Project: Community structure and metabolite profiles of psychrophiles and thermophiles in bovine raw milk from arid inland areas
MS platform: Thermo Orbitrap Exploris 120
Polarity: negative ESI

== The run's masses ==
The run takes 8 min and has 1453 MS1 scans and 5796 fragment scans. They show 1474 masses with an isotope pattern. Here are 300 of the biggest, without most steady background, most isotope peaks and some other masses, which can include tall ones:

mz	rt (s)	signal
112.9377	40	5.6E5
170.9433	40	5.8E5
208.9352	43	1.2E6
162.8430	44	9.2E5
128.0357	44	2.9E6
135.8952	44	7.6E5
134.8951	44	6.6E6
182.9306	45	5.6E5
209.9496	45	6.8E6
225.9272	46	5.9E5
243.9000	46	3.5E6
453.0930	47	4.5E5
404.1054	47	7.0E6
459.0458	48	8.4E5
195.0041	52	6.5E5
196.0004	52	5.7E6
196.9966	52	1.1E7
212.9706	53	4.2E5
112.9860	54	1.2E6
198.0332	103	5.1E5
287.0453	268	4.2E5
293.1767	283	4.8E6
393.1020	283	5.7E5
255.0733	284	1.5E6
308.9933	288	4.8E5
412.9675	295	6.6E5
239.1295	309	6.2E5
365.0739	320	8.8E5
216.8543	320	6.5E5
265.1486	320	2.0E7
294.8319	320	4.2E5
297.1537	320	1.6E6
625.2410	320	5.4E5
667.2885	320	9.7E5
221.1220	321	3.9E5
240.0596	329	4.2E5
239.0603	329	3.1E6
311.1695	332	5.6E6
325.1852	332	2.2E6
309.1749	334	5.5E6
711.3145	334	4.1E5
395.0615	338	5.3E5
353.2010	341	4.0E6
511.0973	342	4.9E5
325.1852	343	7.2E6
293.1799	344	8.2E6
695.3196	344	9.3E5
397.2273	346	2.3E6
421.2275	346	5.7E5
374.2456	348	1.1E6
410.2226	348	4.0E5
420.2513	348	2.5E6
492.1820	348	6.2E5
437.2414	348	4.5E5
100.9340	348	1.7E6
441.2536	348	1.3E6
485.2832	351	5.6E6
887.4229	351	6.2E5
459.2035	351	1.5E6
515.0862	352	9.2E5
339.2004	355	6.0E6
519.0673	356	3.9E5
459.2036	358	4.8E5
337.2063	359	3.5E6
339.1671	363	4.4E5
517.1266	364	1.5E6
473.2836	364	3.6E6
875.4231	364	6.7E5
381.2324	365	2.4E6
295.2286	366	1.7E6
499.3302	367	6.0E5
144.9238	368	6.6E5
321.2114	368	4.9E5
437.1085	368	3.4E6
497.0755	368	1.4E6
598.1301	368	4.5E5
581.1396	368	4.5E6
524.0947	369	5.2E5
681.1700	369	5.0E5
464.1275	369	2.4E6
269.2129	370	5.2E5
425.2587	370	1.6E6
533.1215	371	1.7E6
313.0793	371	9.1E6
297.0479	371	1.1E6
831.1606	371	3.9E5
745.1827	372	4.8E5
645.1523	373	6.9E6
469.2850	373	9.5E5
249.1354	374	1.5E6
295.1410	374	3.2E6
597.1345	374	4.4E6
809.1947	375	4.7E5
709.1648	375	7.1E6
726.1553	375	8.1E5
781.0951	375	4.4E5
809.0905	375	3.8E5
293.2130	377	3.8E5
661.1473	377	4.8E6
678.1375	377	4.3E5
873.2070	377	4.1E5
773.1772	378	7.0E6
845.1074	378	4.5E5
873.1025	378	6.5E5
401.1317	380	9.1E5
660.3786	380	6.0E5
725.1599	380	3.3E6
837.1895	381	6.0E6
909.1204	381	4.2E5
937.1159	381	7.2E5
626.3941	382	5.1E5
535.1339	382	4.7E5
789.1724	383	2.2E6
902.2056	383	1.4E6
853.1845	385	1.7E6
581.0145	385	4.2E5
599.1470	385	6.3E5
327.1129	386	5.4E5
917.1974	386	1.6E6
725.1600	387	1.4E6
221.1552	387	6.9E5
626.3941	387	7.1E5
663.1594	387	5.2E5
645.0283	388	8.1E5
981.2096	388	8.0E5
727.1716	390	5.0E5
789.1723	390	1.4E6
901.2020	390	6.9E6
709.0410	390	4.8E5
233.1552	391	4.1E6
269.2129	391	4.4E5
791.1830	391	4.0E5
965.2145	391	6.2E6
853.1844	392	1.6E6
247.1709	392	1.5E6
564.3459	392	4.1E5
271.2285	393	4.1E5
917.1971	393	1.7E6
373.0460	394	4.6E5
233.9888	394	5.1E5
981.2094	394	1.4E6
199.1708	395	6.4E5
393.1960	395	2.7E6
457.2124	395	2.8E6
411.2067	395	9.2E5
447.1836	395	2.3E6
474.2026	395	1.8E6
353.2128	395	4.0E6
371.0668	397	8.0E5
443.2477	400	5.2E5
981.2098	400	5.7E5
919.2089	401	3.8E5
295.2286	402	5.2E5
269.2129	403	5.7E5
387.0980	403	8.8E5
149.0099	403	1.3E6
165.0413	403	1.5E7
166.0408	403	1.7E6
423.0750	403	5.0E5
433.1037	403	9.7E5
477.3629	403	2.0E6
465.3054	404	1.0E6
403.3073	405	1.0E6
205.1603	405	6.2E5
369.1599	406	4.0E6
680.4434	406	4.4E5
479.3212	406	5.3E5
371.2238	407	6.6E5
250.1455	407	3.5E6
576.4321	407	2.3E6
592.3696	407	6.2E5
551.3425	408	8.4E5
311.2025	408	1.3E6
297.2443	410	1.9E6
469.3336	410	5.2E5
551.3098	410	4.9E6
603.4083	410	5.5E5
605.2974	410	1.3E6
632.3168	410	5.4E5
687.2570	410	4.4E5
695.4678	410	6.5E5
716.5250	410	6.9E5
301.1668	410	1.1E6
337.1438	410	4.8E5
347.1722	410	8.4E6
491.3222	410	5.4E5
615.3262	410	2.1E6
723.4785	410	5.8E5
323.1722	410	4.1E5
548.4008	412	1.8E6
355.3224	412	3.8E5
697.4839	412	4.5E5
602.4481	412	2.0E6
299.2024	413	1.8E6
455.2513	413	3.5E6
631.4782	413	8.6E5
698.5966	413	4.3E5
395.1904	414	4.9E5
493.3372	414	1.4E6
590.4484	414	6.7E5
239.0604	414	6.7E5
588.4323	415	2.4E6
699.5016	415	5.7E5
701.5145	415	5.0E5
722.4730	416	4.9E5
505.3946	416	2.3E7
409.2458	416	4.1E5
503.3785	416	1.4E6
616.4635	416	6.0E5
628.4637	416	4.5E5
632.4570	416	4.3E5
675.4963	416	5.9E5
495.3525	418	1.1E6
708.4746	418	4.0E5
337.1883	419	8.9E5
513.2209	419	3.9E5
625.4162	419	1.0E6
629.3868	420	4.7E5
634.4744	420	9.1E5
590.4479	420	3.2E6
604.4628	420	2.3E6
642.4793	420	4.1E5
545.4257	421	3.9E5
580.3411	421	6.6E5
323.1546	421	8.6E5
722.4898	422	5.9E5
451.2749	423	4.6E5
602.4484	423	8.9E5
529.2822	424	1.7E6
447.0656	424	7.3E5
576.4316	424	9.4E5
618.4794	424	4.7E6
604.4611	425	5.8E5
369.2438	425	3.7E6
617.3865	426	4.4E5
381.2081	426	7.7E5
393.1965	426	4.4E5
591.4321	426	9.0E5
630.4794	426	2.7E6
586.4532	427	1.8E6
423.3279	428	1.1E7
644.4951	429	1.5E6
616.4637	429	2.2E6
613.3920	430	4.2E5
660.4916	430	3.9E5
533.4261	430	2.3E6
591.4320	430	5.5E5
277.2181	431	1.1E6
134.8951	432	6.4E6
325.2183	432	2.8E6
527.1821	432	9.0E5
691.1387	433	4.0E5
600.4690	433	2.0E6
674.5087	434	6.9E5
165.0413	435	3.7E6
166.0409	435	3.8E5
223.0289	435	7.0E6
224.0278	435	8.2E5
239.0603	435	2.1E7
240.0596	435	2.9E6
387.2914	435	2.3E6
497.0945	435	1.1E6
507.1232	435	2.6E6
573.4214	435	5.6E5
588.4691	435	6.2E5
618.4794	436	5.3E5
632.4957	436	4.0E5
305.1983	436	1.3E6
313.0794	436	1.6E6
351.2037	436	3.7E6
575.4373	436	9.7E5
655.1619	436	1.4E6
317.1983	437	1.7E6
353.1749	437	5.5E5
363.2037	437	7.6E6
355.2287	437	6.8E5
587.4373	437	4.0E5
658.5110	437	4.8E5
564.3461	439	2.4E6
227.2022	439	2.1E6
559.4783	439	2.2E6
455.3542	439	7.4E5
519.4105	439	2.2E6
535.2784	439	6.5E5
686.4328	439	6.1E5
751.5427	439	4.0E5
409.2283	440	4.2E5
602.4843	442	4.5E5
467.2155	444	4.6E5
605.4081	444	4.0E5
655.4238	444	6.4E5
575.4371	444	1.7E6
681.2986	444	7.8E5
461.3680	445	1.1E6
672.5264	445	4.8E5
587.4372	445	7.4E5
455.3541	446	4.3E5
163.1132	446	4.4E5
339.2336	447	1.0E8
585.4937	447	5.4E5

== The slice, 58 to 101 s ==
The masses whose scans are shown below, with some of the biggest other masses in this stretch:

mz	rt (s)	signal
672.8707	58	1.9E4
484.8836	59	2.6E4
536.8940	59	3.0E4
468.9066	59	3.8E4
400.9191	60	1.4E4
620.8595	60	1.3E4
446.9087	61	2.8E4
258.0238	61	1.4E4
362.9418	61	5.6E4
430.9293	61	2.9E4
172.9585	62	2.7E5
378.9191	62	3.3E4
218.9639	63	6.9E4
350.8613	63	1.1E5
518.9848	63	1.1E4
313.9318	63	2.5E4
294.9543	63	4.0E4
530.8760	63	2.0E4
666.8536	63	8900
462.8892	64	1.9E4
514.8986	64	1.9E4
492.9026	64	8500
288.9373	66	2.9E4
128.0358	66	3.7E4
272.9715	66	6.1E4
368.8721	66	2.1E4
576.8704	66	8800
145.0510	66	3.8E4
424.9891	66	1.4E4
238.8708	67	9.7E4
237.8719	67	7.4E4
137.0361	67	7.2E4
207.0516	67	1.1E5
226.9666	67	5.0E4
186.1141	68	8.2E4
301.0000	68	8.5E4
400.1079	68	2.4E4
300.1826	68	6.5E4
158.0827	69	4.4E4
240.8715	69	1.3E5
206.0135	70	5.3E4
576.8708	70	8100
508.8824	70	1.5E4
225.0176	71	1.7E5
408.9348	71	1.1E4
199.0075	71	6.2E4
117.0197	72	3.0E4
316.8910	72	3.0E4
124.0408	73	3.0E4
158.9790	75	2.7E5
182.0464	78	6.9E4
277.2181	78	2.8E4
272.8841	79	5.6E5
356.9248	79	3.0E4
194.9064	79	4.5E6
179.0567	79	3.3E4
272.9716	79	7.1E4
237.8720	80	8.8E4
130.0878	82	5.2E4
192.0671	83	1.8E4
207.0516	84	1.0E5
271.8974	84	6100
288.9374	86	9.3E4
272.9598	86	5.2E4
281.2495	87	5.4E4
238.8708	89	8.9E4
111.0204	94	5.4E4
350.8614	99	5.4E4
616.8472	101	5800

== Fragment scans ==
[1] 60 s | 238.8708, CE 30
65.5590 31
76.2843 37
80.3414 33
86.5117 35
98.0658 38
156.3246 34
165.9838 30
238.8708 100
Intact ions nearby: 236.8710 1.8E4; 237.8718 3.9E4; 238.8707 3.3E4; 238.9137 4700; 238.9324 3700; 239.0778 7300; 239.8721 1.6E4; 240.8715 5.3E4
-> Reads as inorganic or metal-containing ion. This scan alone may not settle the call. Confidence 0.78.

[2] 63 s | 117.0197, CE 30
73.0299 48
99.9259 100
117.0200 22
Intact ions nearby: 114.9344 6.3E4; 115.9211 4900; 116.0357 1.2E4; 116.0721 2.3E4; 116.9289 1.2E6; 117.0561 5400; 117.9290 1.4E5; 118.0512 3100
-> Likely formula C4H6O4 ([M-H]-, ion C4H5O4-). The spectrum may be mixed.

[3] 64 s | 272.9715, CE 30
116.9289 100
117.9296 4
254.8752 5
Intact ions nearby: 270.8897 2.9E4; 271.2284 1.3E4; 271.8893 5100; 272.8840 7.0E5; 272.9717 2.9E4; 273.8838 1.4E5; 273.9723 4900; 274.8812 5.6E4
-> Reads as inorganic or metal-containing ion. Confidence 0.80. The spectrum may be mixed.

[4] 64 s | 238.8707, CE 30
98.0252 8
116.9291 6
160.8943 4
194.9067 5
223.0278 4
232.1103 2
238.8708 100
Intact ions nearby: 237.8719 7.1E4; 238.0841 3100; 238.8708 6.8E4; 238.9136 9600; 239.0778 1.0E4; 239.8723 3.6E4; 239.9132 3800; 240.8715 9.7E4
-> Reads as inorganic or metal-containing ion. Confidence 0.80.

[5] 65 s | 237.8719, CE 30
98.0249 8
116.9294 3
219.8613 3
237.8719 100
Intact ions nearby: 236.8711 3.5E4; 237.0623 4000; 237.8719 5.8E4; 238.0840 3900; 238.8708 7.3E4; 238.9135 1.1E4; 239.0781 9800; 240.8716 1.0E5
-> Reads as inorganic or metal-containing ion. This scan alone may not settle the call. Confidence 0.78.

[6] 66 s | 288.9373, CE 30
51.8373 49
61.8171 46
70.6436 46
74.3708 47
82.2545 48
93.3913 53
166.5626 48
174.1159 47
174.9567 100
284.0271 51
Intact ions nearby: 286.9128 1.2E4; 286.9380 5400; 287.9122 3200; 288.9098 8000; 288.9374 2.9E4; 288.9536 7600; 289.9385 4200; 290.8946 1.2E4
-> Reads as inorganic or metal-containing ion. This scan alone may not settle the call. Confidence 0.78.

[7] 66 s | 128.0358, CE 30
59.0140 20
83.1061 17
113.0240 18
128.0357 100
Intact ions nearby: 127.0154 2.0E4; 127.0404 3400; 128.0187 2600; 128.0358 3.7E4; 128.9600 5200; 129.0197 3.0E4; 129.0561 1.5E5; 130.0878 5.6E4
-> Likely formula C5H7NO3 ([M-H]-, ion C5H6NO3-).

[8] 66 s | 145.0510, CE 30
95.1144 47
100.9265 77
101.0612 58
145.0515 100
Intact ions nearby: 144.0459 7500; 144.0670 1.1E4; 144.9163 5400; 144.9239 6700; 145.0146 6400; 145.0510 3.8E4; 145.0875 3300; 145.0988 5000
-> Ion formula C6H9O4-; adduct and structure open.

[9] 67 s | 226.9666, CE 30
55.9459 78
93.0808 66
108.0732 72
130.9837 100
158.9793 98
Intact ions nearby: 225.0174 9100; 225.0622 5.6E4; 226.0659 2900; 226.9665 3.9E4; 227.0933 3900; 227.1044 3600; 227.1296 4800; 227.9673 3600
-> Reads as inorganic or metal-containing ion. Confidence 0.65.

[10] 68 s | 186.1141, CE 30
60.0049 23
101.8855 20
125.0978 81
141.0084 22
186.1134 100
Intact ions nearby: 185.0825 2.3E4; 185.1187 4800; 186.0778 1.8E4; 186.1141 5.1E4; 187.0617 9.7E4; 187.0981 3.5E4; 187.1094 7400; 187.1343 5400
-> Likely formula C9H17NO3 ([M-H]-, ion C9H16NO3-). Confidence 0.83.
Peak assignments:
m/z 186.1134 precursor
m/z 125.0978 C8H13O- loss of CH3NO2

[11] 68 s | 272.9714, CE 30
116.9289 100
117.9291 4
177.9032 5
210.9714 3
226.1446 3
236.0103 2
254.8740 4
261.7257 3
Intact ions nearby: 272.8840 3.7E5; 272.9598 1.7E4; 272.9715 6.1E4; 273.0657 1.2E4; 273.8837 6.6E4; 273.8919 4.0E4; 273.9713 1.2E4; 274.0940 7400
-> Reads as inorganic or metal-containing ion. Confidence 0.80. The spectrum may be mixed.

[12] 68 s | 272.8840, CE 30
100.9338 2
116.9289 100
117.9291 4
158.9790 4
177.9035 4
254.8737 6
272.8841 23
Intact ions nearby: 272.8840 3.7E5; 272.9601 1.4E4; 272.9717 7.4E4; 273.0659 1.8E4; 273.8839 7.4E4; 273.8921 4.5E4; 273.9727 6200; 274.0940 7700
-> Reads as inorganic or metal-containing ion. Confidence 0.80.

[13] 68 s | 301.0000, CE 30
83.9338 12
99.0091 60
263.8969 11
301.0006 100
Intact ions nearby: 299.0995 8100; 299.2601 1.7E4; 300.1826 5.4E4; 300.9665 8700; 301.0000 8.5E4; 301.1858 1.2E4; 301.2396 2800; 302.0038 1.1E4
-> Best ion formula, uncertain: C14H5O8-.

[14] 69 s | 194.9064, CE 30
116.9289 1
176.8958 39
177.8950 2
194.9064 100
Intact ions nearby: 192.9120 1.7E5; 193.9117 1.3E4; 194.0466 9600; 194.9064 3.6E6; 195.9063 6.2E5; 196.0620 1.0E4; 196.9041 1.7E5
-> Reads as inorganic or metal-containing ion. Confidence 0.80.

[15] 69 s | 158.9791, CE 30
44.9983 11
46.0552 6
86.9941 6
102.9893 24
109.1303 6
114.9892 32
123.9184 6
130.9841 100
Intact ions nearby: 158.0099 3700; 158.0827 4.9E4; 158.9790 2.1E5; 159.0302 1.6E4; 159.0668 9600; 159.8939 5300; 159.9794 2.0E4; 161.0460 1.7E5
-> Reads as magnesium adduct ion (MgC3H3O6-). Confidence 0.86.

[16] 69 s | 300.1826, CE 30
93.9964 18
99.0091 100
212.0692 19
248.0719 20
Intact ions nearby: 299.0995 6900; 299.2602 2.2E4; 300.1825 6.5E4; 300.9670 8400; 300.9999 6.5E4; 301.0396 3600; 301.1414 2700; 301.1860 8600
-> Likely formula C15H27NO5 ([M-H]-, ion C15H26NO5-). Confidence 0.71.
Peak assignments:
m/z 212.0692 C10H12O5-•
m/z 99.0091 C4H3O3-

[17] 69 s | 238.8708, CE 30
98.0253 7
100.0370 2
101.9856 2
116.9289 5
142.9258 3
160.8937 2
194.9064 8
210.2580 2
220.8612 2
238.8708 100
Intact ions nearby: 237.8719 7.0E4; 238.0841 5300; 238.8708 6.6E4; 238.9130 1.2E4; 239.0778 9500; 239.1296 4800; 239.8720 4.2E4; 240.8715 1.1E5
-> Reads as inorganic or metal-containing ion. Confidence 0.80.

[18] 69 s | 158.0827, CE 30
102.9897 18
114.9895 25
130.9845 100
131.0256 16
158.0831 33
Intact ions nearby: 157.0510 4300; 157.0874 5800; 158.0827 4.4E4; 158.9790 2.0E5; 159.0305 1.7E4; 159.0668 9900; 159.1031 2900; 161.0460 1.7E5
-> Best ion formula, uncertain: C7H12NO3-. Some main peaks are unassigned, so the spectrum may be mixed.

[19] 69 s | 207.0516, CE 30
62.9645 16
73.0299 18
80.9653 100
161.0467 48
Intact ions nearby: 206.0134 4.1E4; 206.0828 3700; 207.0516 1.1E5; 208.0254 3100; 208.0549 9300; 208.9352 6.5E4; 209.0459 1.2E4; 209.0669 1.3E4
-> Ion formula C7H11O7-; adduct and structure open. Some main peaks are unassigned, so the spectrum may be mixed.

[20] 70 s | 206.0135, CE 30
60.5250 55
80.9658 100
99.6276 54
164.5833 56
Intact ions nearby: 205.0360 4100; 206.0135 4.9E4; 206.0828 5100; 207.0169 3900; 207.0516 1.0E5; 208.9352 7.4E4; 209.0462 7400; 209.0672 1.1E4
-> Ion formula C6H8NO5S-; adduct and structure open. This scan alone may not settle the call. Some main peaks are unassigned, so the spectrum may be mixed.

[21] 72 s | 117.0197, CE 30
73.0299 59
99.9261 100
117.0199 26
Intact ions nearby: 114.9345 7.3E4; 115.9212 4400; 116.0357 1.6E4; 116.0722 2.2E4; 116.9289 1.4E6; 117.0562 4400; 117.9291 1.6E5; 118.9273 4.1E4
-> [M-H]- of C4H6O4, probably Succinic acid, O=C(O)CCC(=O)O. The spectrum may be mixed.

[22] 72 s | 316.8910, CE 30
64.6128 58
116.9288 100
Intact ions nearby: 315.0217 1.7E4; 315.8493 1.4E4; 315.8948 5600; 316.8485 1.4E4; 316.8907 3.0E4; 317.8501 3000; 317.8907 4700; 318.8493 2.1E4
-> Reads as inorganic or metal-containing ion. This scan alone may not settle the call. Confidence 0.78.

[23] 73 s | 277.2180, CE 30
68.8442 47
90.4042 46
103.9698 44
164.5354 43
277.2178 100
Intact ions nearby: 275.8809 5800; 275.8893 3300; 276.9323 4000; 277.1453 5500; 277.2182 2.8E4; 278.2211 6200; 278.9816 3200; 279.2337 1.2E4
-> Best ion formula, uncertain: C18H29O2-. This scan alone may not settle the call. Some main peaks are unassigned, so the spectrum may be mixed.

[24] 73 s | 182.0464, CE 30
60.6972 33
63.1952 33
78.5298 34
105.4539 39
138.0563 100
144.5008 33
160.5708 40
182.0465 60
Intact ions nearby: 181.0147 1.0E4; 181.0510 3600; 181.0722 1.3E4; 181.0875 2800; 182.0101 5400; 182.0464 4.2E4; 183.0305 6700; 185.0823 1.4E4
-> Ion formula C8H8NO4-; adduct and structure open. This scan alone may not settle the call. Some main peaks are unassigned, so the spectrum may be mixed.

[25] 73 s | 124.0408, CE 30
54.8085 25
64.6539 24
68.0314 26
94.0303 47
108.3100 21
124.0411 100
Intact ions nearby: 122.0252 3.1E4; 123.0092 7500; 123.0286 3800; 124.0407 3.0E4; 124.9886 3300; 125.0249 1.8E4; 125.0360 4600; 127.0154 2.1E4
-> Ion formula C6H6NO2-; adduct and structure open. This scan alone may not settle the call.

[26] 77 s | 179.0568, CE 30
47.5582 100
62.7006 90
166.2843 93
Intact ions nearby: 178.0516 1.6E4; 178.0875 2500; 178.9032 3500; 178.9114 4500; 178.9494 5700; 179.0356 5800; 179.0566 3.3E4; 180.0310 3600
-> Ion formula C6H11O6-; adduct and structure open. This scan alone may not settle the call. Some main peaks are unassigned, so the spectrum may be mixed.

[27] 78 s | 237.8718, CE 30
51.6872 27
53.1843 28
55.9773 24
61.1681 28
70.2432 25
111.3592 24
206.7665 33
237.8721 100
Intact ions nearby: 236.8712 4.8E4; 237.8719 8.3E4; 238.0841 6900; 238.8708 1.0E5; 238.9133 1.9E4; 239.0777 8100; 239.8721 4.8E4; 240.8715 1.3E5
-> Reads as inorganic or metal-containing ion. This scan alone may not settle the call. Confidence 0.78.

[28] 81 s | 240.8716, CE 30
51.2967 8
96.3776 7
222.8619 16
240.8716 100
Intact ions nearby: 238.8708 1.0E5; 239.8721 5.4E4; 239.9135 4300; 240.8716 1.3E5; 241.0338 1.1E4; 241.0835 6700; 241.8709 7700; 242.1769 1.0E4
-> Reads as inorganic or metal-containing ion. This scan alone may not settle the call. Confidence 0.78.

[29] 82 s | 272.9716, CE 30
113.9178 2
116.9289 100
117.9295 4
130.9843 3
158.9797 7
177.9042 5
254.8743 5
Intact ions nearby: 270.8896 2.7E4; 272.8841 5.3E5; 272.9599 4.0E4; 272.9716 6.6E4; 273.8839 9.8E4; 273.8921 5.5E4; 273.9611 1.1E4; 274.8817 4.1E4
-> Reads as inorganic or metal-containing ion. Confidence 0.80. The spectrum may be mixed.

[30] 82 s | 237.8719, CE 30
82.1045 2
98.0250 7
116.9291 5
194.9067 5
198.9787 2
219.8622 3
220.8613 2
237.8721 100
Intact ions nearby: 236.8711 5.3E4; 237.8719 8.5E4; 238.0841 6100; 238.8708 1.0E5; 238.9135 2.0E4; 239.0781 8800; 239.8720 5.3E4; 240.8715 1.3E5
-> Reads as inorganic or metal-containing ion. Confidence 0.80.

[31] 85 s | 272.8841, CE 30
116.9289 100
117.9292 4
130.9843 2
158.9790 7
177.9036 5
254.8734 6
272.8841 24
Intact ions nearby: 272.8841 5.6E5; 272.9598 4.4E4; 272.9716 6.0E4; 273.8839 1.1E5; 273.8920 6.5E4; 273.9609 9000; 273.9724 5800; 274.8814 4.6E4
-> Reads as inorganic or metal-containing ion. Confidence 0.80.

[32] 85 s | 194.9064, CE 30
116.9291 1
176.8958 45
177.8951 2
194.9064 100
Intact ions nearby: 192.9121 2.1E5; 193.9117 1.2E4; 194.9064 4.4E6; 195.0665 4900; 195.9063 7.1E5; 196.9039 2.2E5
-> Reads as inorganic or metal-containing ion. Confidence 0.80.

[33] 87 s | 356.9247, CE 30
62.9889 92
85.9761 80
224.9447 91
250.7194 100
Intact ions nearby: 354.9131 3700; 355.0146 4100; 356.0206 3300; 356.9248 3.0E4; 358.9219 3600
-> Reads as inorganic or metal-containing ion. Confidence 0.65.

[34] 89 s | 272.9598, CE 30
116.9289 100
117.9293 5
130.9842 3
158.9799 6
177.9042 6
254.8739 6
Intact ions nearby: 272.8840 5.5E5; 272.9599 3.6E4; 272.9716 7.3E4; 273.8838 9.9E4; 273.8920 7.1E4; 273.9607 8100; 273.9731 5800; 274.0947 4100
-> Reads as inorganic or metal-containing ion. Confidence 0.80. The spectrum may be mixed.

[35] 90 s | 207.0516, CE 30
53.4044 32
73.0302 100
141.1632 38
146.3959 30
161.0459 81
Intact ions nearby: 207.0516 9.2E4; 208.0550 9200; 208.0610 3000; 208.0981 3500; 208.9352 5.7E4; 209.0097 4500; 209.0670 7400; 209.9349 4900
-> Ion formula C7H11O7-; adduct and structure open. Confidence 1.00.
Peak assignments:
m/z 161.0459 C6H9O5- loss of CH2O2
m/z 73.0302 C3H5O2-

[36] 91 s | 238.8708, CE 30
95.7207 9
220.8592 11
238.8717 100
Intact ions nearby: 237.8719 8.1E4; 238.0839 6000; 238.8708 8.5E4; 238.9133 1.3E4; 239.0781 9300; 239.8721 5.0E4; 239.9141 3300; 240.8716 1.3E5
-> Reads as inorganic or metal-containing ion. This scan alone may not settle the call. Confidence 0.78.

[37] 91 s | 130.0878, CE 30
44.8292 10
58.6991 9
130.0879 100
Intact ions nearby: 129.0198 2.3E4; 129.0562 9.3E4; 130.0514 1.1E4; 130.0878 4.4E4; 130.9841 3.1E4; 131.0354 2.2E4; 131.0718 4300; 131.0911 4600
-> Ion formula C6H12NO2-; adduct and structure open. This scan alone may not settle the call.

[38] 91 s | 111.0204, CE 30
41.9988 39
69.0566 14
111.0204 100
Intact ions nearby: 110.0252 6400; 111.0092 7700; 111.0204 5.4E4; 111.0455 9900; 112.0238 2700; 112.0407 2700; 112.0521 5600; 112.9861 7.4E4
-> Ion formula C4H3N2O2-; adduct and structure open. Confidence 0.99.
Ranked candidates for C4H4N2O2 [M-H]-:
Uracil, O=c1cc[nH]c(=O)[nH]1, p=0.22
something else, p=0.78
Peak assignments:
m/z 111.0204 precursor
m/z 41.9988 CNO- loss of C3H3NO

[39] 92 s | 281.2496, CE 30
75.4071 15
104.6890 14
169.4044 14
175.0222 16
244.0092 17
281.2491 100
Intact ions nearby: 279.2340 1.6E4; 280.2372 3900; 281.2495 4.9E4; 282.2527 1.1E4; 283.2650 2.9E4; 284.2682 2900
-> Ion formula C18H33O2-; adduct and structure open. This scan alone may not settle the call.

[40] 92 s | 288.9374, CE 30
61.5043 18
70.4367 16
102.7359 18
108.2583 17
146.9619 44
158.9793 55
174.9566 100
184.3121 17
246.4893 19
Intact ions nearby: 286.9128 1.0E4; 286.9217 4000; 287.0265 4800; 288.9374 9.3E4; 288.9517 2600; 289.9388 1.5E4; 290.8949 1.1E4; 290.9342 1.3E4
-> Reads as inorganic or metal-containing ion. Confidence 0.80.

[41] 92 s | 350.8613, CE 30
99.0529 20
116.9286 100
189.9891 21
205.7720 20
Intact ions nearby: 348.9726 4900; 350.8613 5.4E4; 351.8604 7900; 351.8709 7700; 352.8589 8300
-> Reads as inorganic or metal-containing ion. Confidence 0.65.

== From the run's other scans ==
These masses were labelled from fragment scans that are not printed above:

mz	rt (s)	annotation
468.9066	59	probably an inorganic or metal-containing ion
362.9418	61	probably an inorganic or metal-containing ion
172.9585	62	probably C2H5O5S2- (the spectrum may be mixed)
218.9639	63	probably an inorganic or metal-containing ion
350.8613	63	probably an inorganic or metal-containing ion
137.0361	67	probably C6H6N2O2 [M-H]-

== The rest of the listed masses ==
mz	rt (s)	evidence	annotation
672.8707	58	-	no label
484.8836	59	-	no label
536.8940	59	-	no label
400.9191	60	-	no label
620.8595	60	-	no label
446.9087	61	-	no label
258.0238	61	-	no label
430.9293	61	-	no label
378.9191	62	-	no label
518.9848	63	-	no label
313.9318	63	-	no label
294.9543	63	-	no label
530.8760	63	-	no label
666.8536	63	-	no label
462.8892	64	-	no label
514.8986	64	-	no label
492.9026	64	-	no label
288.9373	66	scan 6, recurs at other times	probably an inorganic or metal-containing ion (perhaps background, or a peak's tail)
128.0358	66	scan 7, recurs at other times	probably C5H7NO3 [M-H]- (perhaps background, or a peak's tail)
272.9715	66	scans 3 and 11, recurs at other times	probably an inorganic or metal-containing ion (perhaps background, or a peak's tail)
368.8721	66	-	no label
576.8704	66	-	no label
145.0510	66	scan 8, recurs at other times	probably C6H9O4- (perhaps background, or a peak's tail)
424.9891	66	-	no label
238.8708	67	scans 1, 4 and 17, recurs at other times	probably an inorganic or metal-containing ion (perhaps background, or a peak's tail)
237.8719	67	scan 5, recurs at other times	probably an inorganic or metal-containing ion (perhaps background, or a peak's tail)
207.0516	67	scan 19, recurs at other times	probably C7H11O7- (the spectrum may be mixed) (perhaps background, or a peak's tail)
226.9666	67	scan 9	probably an inorganic or metal-containing ion
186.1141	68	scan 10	probably C9H17NO3 [M-H]-
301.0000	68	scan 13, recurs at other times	tentatively C14H5O8- (perhaps background, or a peak's tail)
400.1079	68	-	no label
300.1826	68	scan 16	probably C15H27NO5 [M-H]-
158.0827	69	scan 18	tentatively C7H12NO3- (the spectrum may be mixed)
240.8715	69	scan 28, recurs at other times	probably an inorganic or metal-containing ion (perhaps background, or a peak's tail)
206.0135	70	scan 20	probably C6H8NO5S- (the spectrum may be mixed)
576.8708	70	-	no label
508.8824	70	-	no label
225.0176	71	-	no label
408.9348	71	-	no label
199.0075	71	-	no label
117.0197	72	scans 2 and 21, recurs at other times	likely Succinic acid, C4H6O4 [M-H]- (the spectrum may be mixed) (perhaps background, or a peak's tail)
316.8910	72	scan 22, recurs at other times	probably an inorganic or metal-containing ion (perhaps background, or a peak's tail)
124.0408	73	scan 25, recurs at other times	probably C6H6NO2- (perhaps background, or a peak's tail)
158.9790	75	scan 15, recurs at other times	probably a magnesium adduct ion (perhaps background, or a peak's tail)
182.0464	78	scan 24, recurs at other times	probably C8H8NO4- (the spectrum may be mixed) (perhaps background, or a peak's tail)
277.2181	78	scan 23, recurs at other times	tentatively C18H29O2- (the spectrum may be mixed) (perhaps background, or a peak's tail)
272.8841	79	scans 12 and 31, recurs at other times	probably an inorganic or metal-containing ion (perhaps background, or a peak's tail)
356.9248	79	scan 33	probably an inorganic or metal-containing ion
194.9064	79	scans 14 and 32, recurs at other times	probably an inorganic or metal-containing ion (perhaps background, or a peak's tail)
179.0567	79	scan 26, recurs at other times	probably C6H11O6- (the spectrum may be mixed) (perhaps background, or a peak's tail)
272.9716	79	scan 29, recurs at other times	probably an inorganic or metal-containing ion (perhaps background, or a peak's tail)
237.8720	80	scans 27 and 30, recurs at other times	probably an inorganic or metal-containing ion (perhaps background, or a peak's tail)
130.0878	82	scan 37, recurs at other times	probably C6H12NO2- (perhaps background, or a peak's tail)
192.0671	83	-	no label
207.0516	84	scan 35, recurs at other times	C7H11O7- (perhaps background, or a peak's tail)
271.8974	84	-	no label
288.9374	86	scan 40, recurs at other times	probably an inorganic or metal-containing ion (perhaps background, or a peak's tail)
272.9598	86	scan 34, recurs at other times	probably an inorganic or metal-containing ion (perhaps background, or a peak's tail)
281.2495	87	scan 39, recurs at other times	probably C18H33O2- (perhaps background, or a peak's tail)
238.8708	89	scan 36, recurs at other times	probably an inorganic or metal-containing ion (perhaps background, or a peak's tail)
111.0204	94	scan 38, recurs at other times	C4H3N2O2- (perhaps background, or a peak's tail)
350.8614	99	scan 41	probably an inorganic or metal-containing ion
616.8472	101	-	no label